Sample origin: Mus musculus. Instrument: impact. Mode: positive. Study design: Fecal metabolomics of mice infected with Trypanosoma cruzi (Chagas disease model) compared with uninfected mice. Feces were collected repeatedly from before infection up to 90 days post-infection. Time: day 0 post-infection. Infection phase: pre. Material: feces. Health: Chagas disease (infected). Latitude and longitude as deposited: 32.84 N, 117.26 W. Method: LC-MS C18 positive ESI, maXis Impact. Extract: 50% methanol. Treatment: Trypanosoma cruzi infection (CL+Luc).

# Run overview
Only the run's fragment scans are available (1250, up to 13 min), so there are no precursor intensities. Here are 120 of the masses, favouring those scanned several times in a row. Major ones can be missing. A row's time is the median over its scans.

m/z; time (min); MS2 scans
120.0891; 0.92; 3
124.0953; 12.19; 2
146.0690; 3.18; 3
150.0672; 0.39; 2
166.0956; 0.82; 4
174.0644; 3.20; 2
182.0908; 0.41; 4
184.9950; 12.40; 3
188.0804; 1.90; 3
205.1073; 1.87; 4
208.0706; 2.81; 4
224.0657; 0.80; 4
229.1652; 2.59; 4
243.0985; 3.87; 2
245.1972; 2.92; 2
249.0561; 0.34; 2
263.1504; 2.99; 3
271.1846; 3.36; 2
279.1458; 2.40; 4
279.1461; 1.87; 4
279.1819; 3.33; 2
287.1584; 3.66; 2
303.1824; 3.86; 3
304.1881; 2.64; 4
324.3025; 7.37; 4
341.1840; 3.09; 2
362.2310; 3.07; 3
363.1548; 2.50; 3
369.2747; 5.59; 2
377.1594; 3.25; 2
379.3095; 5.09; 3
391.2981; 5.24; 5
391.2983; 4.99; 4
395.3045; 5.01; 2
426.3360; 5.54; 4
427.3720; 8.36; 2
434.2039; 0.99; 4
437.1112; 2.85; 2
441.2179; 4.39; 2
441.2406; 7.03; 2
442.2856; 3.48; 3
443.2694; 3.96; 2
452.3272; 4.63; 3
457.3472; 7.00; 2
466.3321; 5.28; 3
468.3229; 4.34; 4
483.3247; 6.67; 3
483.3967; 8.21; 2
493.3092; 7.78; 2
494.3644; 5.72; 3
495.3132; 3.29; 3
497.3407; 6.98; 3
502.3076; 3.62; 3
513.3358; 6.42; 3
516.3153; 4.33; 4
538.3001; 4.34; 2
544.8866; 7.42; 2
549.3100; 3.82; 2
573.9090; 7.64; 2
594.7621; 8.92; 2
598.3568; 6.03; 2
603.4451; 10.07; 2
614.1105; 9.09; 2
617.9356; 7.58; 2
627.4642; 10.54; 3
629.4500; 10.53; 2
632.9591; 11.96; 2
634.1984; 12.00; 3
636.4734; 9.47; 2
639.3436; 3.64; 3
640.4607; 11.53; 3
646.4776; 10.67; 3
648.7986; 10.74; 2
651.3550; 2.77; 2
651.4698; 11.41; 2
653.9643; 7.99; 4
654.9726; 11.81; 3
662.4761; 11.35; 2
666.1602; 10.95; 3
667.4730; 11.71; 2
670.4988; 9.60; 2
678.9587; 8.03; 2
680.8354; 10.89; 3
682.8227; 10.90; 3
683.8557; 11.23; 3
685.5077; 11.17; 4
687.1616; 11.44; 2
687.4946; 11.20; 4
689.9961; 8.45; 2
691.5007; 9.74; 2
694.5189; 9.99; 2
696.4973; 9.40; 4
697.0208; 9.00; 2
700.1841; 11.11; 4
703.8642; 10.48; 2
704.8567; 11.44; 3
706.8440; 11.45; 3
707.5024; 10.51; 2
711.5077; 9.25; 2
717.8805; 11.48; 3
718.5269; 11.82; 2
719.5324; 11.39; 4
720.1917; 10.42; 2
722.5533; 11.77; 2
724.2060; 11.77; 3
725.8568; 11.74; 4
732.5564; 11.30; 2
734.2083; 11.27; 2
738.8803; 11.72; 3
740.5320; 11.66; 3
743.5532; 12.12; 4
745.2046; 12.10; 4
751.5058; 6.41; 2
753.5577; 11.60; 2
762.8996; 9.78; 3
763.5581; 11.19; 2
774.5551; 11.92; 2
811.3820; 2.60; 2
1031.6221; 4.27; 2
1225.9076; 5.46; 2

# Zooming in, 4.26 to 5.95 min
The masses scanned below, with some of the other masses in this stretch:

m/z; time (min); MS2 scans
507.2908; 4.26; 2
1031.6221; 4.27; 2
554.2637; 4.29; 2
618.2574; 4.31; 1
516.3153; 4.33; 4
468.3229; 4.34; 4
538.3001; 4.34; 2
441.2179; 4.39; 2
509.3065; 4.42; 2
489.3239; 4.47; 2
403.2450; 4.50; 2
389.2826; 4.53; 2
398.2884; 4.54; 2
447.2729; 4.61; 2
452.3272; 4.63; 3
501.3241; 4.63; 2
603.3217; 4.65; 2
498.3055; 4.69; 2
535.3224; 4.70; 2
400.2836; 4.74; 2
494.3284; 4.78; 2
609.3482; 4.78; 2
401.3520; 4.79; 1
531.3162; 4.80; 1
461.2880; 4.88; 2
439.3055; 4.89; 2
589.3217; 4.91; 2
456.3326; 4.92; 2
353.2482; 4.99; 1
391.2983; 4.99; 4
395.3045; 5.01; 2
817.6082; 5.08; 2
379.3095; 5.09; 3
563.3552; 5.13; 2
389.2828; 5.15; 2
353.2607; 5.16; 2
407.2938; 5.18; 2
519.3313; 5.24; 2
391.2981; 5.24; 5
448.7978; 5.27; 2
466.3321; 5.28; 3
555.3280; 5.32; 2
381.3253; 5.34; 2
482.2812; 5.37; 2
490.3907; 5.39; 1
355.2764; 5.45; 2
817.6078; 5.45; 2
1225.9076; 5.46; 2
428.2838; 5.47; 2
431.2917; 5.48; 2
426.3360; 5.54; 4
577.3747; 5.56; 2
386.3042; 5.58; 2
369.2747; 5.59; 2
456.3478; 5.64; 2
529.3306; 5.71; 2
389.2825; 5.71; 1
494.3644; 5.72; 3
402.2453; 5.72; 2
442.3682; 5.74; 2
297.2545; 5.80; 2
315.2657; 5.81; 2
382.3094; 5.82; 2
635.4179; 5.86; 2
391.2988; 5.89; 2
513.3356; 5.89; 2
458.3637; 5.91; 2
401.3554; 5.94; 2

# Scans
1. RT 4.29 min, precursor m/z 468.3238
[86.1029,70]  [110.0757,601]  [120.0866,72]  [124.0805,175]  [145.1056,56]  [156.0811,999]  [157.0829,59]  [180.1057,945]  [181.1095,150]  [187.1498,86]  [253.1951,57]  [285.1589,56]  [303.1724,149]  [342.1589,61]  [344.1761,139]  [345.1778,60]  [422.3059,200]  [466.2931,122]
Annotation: Tentative composition C28H42N3O3+. This scan alone may not settle the call.

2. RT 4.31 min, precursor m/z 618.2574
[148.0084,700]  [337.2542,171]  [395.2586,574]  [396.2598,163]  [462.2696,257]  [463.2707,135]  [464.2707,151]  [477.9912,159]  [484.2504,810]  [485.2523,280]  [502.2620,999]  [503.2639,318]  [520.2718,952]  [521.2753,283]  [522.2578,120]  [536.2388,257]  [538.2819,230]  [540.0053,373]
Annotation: Tentative composition C26H46NNaO10PS+.

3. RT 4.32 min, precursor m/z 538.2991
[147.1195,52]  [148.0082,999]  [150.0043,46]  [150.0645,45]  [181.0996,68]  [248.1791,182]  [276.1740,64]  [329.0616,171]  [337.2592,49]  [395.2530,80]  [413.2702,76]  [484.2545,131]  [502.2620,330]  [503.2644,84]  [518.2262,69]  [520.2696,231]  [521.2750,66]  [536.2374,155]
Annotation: No annotation.

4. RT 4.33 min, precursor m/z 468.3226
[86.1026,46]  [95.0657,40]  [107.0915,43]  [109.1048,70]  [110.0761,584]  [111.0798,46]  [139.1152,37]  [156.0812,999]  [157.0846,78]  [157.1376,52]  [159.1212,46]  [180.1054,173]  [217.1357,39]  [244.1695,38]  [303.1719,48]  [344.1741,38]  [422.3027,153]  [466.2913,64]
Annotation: [M+H]+ of C28H41N3O3; a weak lead is CCC=CCC=CCC=CCC=CCC=CCCCCCC(=O)NC(Cc1ncc[nH]1)C(=O)O or something close to it. This scan alone may not settle the call.
Peak assignments: m/z 156.0812 C11H10N+ | m/z 303.1719 C17H23N2O3+
Structure candidates for C28H41N3O3 [M+H]+, most likely first: CCC=CCC=CCC=CCC=CCC=CCCCCCC(=O)NC(Cc1ncc[nH]1)C(=O)O, p=0.21 | not listed, p=0.79

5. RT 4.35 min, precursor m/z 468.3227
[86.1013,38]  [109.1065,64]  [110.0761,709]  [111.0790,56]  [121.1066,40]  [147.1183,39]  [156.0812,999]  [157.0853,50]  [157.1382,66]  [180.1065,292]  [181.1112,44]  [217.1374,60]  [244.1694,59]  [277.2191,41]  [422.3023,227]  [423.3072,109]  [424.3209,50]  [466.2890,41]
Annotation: Tentative composition C28H42N3O3+. This scan alone may not settle the call.

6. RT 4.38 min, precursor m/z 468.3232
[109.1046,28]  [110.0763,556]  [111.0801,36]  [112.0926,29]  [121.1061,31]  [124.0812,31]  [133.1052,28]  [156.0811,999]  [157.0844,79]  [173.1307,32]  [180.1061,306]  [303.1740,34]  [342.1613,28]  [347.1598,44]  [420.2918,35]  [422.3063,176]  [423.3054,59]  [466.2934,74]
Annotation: Tentative composition C28H42N3O3+. This scan alone may not settle the call.

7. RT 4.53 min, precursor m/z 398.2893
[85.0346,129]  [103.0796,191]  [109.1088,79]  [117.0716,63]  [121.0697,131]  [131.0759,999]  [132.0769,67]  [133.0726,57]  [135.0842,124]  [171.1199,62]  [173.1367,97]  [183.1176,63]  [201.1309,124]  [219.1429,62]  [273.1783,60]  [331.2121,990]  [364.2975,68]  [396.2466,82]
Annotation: Low-mass fragments fit 117.0716 C9H9+.

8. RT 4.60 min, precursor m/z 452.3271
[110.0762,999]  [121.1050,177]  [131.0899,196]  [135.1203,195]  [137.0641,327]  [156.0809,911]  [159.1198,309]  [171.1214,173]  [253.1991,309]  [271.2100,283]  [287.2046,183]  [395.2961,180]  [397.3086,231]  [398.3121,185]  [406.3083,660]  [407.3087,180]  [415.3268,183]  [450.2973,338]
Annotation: Precursor loses CH3NO to 407.3087.

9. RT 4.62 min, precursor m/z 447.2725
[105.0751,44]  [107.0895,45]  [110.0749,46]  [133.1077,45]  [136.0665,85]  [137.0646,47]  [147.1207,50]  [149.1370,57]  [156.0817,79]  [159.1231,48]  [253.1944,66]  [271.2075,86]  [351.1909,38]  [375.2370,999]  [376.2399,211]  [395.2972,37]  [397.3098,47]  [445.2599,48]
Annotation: Composition C24H40NaO6+; not identified further. This ion alone may not settle the call.

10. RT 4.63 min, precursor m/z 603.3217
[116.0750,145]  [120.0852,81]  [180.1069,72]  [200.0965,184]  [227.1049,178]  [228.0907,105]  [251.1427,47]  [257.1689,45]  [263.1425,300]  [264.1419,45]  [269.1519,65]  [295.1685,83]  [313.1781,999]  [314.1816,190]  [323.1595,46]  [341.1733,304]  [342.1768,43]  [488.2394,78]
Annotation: Ion C34H43N4O6+, likely [M+H]+ of C34H42N4O6; structure open. This scan alone may not settle the call.
Peak assignments: m/z 227.1049 C10H15N2O4+ | m/z 257.1689 C16H21N2O+ | m/z 264.1419 C18H18NO+ | m/z 269.1519 C13H21N2O4+ | m/z 313.1781 C15H25N2O5+ | m/z 323.1595 C16H23N2O5+ | m/z 341.1733 C16H25N2O6+ | m/z 488.2394 C32H30N3O2+

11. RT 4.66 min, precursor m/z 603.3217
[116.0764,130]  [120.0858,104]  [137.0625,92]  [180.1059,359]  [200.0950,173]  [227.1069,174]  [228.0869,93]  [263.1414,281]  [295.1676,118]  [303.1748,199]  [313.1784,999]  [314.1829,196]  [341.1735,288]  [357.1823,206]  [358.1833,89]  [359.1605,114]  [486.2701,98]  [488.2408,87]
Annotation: Ion C34H43N4O6+, likely [M+H]+ of C34H42N4O6; structure open. This scan alone may not settle the call.
Peak assignments: m/z 227.1069 C15H15O2+ | m/z 228.0869 C10H14NO5+ | m/z 263.1414 C14H19N2O3+ | m/z 295.1676 C15H23N2O4+ | m/z 313.1784 C15H25N2O5+ | m/z 341.1735 C16H25N2O6+ | m/z 359.1605 C19H23N2O5+ | m/z 486.2701 C31H36NO4+ | m/z 488.2408 C32H30N3O2+

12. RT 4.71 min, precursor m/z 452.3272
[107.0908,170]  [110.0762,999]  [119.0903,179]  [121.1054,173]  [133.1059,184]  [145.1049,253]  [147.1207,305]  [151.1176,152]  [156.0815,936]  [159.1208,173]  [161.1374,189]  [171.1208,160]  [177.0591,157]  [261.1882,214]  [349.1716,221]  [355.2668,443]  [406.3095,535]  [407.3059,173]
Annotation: Precursor loses CH3NO to 407.3059.

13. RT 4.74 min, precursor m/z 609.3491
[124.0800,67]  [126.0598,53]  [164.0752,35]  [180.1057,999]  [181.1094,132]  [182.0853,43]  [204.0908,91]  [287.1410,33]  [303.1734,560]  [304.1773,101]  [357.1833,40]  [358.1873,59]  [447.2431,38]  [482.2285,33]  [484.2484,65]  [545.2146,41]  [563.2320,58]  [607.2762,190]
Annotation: Tentative composition C40H46N2NaO2+. This ion alone may not settle the call. Some main peaks are unassigned, so the spectrum may be mixed.

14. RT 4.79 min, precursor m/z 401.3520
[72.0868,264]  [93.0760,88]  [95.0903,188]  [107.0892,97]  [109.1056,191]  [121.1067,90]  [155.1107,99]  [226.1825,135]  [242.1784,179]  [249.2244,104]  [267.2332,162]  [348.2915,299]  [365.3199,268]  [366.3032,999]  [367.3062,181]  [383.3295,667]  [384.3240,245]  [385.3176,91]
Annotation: Precursor loses NH3 to 384.3240.

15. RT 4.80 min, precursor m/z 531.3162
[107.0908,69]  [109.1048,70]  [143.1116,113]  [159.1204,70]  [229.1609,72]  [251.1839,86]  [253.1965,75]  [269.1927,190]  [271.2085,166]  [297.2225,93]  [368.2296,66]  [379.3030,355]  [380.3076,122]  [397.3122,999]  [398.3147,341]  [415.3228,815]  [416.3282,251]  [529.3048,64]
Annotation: Tentative composition C27H48O8P+. This scan alone may not settle the call.

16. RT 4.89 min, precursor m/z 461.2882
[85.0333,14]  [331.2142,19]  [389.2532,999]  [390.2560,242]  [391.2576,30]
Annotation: Formula candidates: C22H41N2O8+ 0.12.

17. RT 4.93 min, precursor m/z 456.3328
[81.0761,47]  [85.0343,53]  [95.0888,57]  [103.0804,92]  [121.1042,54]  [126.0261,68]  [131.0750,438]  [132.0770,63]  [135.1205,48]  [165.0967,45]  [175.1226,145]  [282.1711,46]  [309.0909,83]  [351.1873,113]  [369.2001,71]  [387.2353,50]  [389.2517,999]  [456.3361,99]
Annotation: Tentative composition C25H46NO6+. The call may need more than this one scan. Some main peaks are unassigned, so the spectrum may be mixed.

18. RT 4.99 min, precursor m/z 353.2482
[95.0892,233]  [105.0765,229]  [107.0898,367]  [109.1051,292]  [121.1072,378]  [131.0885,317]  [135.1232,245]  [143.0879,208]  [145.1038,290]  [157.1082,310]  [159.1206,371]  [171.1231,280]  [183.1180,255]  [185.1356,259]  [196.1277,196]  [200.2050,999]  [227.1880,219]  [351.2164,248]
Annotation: Composition C24H33O2+; not identified further. This scan alone may not settle the call. Some main peaks are unassigned, so the spectrum may be mixed.

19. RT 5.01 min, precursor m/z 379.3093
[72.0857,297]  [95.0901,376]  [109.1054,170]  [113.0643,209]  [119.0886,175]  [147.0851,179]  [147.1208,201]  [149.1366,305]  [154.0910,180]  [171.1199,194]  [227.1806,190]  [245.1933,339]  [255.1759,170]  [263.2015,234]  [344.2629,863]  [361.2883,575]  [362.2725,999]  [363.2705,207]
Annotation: No annotation.

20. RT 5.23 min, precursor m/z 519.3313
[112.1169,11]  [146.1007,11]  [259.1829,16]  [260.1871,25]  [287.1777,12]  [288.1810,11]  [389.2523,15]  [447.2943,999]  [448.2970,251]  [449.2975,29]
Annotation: Formula candidates: C25H47N2O9+ 0.14.

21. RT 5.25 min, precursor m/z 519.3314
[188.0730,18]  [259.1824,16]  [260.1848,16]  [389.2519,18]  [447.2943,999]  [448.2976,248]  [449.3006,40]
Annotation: Formula candidates: C25H47N2O9+ 0.11.

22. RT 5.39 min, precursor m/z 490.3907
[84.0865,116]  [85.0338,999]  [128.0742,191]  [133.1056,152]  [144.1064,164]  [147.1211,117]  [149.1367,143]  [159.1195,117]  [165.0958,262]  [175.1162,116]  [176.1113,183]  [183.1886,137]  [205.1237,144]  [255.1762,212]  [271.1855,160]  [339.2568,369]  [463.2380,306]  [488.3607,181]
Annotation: Tentative composition C30H52NO4+.

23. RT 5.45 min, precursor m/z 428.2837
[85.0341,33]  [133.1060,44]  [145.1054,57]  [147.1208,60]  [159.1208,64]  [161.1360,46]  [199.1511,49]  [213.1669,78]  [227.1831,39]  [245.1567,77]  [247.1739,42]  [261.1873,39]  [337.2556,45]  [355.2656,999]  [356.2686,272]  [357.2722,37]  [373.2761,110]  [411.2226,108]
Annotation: Formula candidates: C23H42NO4S+ 0.22.

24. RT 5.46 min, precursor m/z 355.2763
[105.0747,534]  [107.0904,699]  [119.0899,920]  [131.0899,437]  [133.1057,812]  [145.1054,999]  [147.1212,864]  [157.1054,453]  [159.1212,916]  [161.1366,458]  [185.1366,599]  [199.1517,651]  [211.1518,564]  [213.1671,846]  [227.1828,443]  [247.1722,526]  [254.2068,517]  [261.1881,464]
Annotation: Formula candidates: C20H39N2OS+ 0.11.

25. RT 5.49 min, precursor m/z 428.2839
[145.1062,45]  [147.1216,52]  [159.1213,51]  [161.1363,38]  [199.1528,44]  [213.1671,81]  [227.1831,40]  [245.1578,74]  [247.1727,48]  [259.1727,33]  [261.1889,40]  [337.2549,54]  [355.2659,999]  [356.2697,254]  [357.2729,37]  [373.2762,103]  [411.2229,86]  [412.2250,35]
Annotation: Formula candidates: C23H42NO4S+ 0.41.

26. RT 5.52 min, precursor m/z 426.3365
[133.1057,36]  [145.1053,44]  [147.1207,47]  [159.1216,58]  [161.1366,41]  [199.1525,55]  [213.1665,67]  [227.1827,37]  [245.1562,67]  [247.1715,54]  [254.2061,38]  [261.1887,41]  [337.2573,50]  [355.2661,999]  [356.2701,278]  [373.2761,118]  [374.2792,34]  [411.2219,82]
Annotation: Formula candidates: C28H44NO2+ 0.34.

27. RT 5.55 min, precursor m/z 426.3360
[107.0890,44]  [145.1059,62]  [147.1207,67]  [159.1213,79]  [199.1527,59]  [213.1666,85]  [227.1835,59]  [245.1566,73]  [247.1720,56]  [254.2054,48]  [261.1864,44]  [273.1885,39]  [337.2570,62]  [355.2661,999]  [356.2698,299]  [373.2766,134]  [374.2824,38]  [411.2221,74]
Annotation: Formula candidates: C28H44NO2+ 0.15.

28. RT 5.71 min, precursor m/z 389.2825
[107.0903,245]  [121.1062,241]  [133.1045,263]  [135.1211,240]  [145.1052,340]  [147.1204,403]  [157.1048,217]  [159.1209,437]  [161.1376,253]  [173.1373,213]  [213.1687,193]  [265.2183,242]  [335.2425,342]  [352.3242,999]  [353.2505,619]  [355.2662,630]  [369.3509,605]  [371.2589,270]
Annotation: Tentative composition C23H37N2O3+. Some main peaks are unassigned, so the spectrum may be mixed.

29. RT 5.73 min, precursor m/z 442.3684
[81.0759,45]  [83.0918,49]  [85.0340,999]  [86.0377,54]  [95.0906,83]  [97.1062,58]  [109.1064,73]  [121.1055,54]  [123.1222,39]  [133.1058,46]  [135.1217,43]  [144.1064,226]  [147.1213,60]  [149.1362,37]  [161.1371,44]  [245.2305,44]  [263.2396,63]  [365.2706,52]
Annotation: Tentative composition C29H48NO2+. This ion alone may not settle the call.

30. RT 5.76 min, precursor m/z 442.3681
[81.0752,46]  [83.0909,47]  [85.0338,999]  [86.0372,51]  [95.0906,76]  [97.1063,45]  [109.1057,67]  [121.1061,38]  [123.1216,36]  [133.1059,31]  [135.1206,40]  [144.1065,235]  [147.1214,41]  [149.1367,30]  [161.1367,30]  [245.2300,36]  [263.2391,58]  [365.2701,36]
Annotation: Tentative composition C29H48NO2+. This ion alone may not settle the call.

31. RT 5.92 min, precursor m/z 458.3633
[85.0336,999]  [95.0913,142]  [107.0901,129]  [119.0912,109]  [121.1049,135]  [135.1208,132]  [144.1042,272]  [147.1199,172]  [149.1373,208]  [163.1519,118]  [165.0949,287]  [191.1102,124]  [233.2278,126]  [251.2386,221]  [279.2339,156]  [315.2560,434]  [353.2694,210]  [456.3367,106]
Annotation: Low-mass fragments fit 144.1042 C7H14NO2+.

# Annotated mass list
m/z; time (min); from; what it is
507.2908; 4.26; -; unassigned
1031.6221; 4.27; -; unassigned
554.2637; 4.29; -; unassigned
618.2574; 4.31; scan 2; tentatively C26H46NNaO10PS+
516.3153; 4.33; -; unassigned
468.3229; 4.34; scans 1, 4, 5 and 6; tentatively CCC=CCC=CCC=CCC=CCC=CCCCCCC(=O)NC(Cc1ncc[nH]1)C(=O)O or an isomer, C28H41N3O3 [M+H]+
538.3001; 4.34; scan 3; unassigned
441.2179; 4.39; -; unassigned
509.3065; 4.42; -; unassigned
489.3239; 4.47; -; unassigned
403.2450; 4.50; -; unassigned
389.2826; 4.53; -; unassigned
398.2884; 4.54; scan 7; unassigned
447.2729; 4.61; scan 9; probably C24H40NaO6+
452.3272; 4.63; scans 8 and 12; unassigned
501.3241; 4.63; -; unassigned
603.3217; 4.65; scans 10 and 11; probably C34H42N4O6 [M+H]+
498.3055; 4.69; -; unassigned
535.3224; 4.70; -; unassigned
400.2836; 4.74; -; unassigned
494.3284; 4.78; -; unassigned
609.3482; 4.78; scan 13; tentatively C40H46N2NaO2+ (the spectrum may be mixed)
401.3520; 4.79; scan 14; unassigned
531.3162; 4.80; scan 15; tentatively C27H48O8P+
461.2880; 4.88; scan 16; unassigned
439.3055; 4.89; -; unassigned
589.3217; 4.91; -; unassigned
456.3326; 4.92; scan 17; tentatively C25H46NO6+ (the spectrum may be mixed)
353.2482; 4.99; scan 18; probably C24H33O2+ (the spectrum may be mixed)
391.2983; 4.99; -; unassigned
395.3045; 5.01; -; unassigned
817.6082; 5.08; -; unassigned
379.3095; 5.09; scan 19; unassigned
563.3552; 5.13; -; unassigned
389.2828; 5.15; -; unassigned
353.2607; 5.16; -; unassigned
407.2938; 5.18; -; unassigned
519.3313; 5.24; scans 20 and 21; unassigned
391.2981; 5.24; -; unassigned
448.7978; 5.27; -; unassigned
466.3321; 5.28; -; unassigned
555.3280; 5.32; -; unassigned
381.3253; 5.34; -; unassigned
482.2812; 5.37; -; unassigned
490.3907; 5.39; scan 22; tentatively C30H52NO4+
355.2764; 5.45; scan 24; unassigned
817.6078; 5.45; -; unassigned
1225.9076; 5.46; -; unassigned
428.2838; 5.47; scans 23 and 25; unassigned
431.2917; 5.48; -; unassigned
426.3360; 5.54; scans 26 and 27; unassigned
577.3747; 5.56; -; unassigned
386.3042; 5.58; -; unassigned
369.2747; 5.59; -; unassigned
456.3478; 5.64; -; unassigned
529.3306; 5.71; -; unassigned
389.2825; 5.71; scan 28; tentatively C23H37N2O3+ (the spectrum may be mixed)
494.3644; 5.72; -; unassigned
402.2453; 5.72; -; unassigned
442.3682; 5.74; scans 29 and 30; tentatively C29H48NO2+
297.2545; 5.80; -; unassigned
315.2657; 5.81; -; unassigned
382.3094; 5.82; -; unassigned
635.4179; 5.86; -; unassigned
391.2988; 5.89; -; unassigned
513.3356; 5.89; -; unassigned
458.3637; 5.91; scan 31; unassigned
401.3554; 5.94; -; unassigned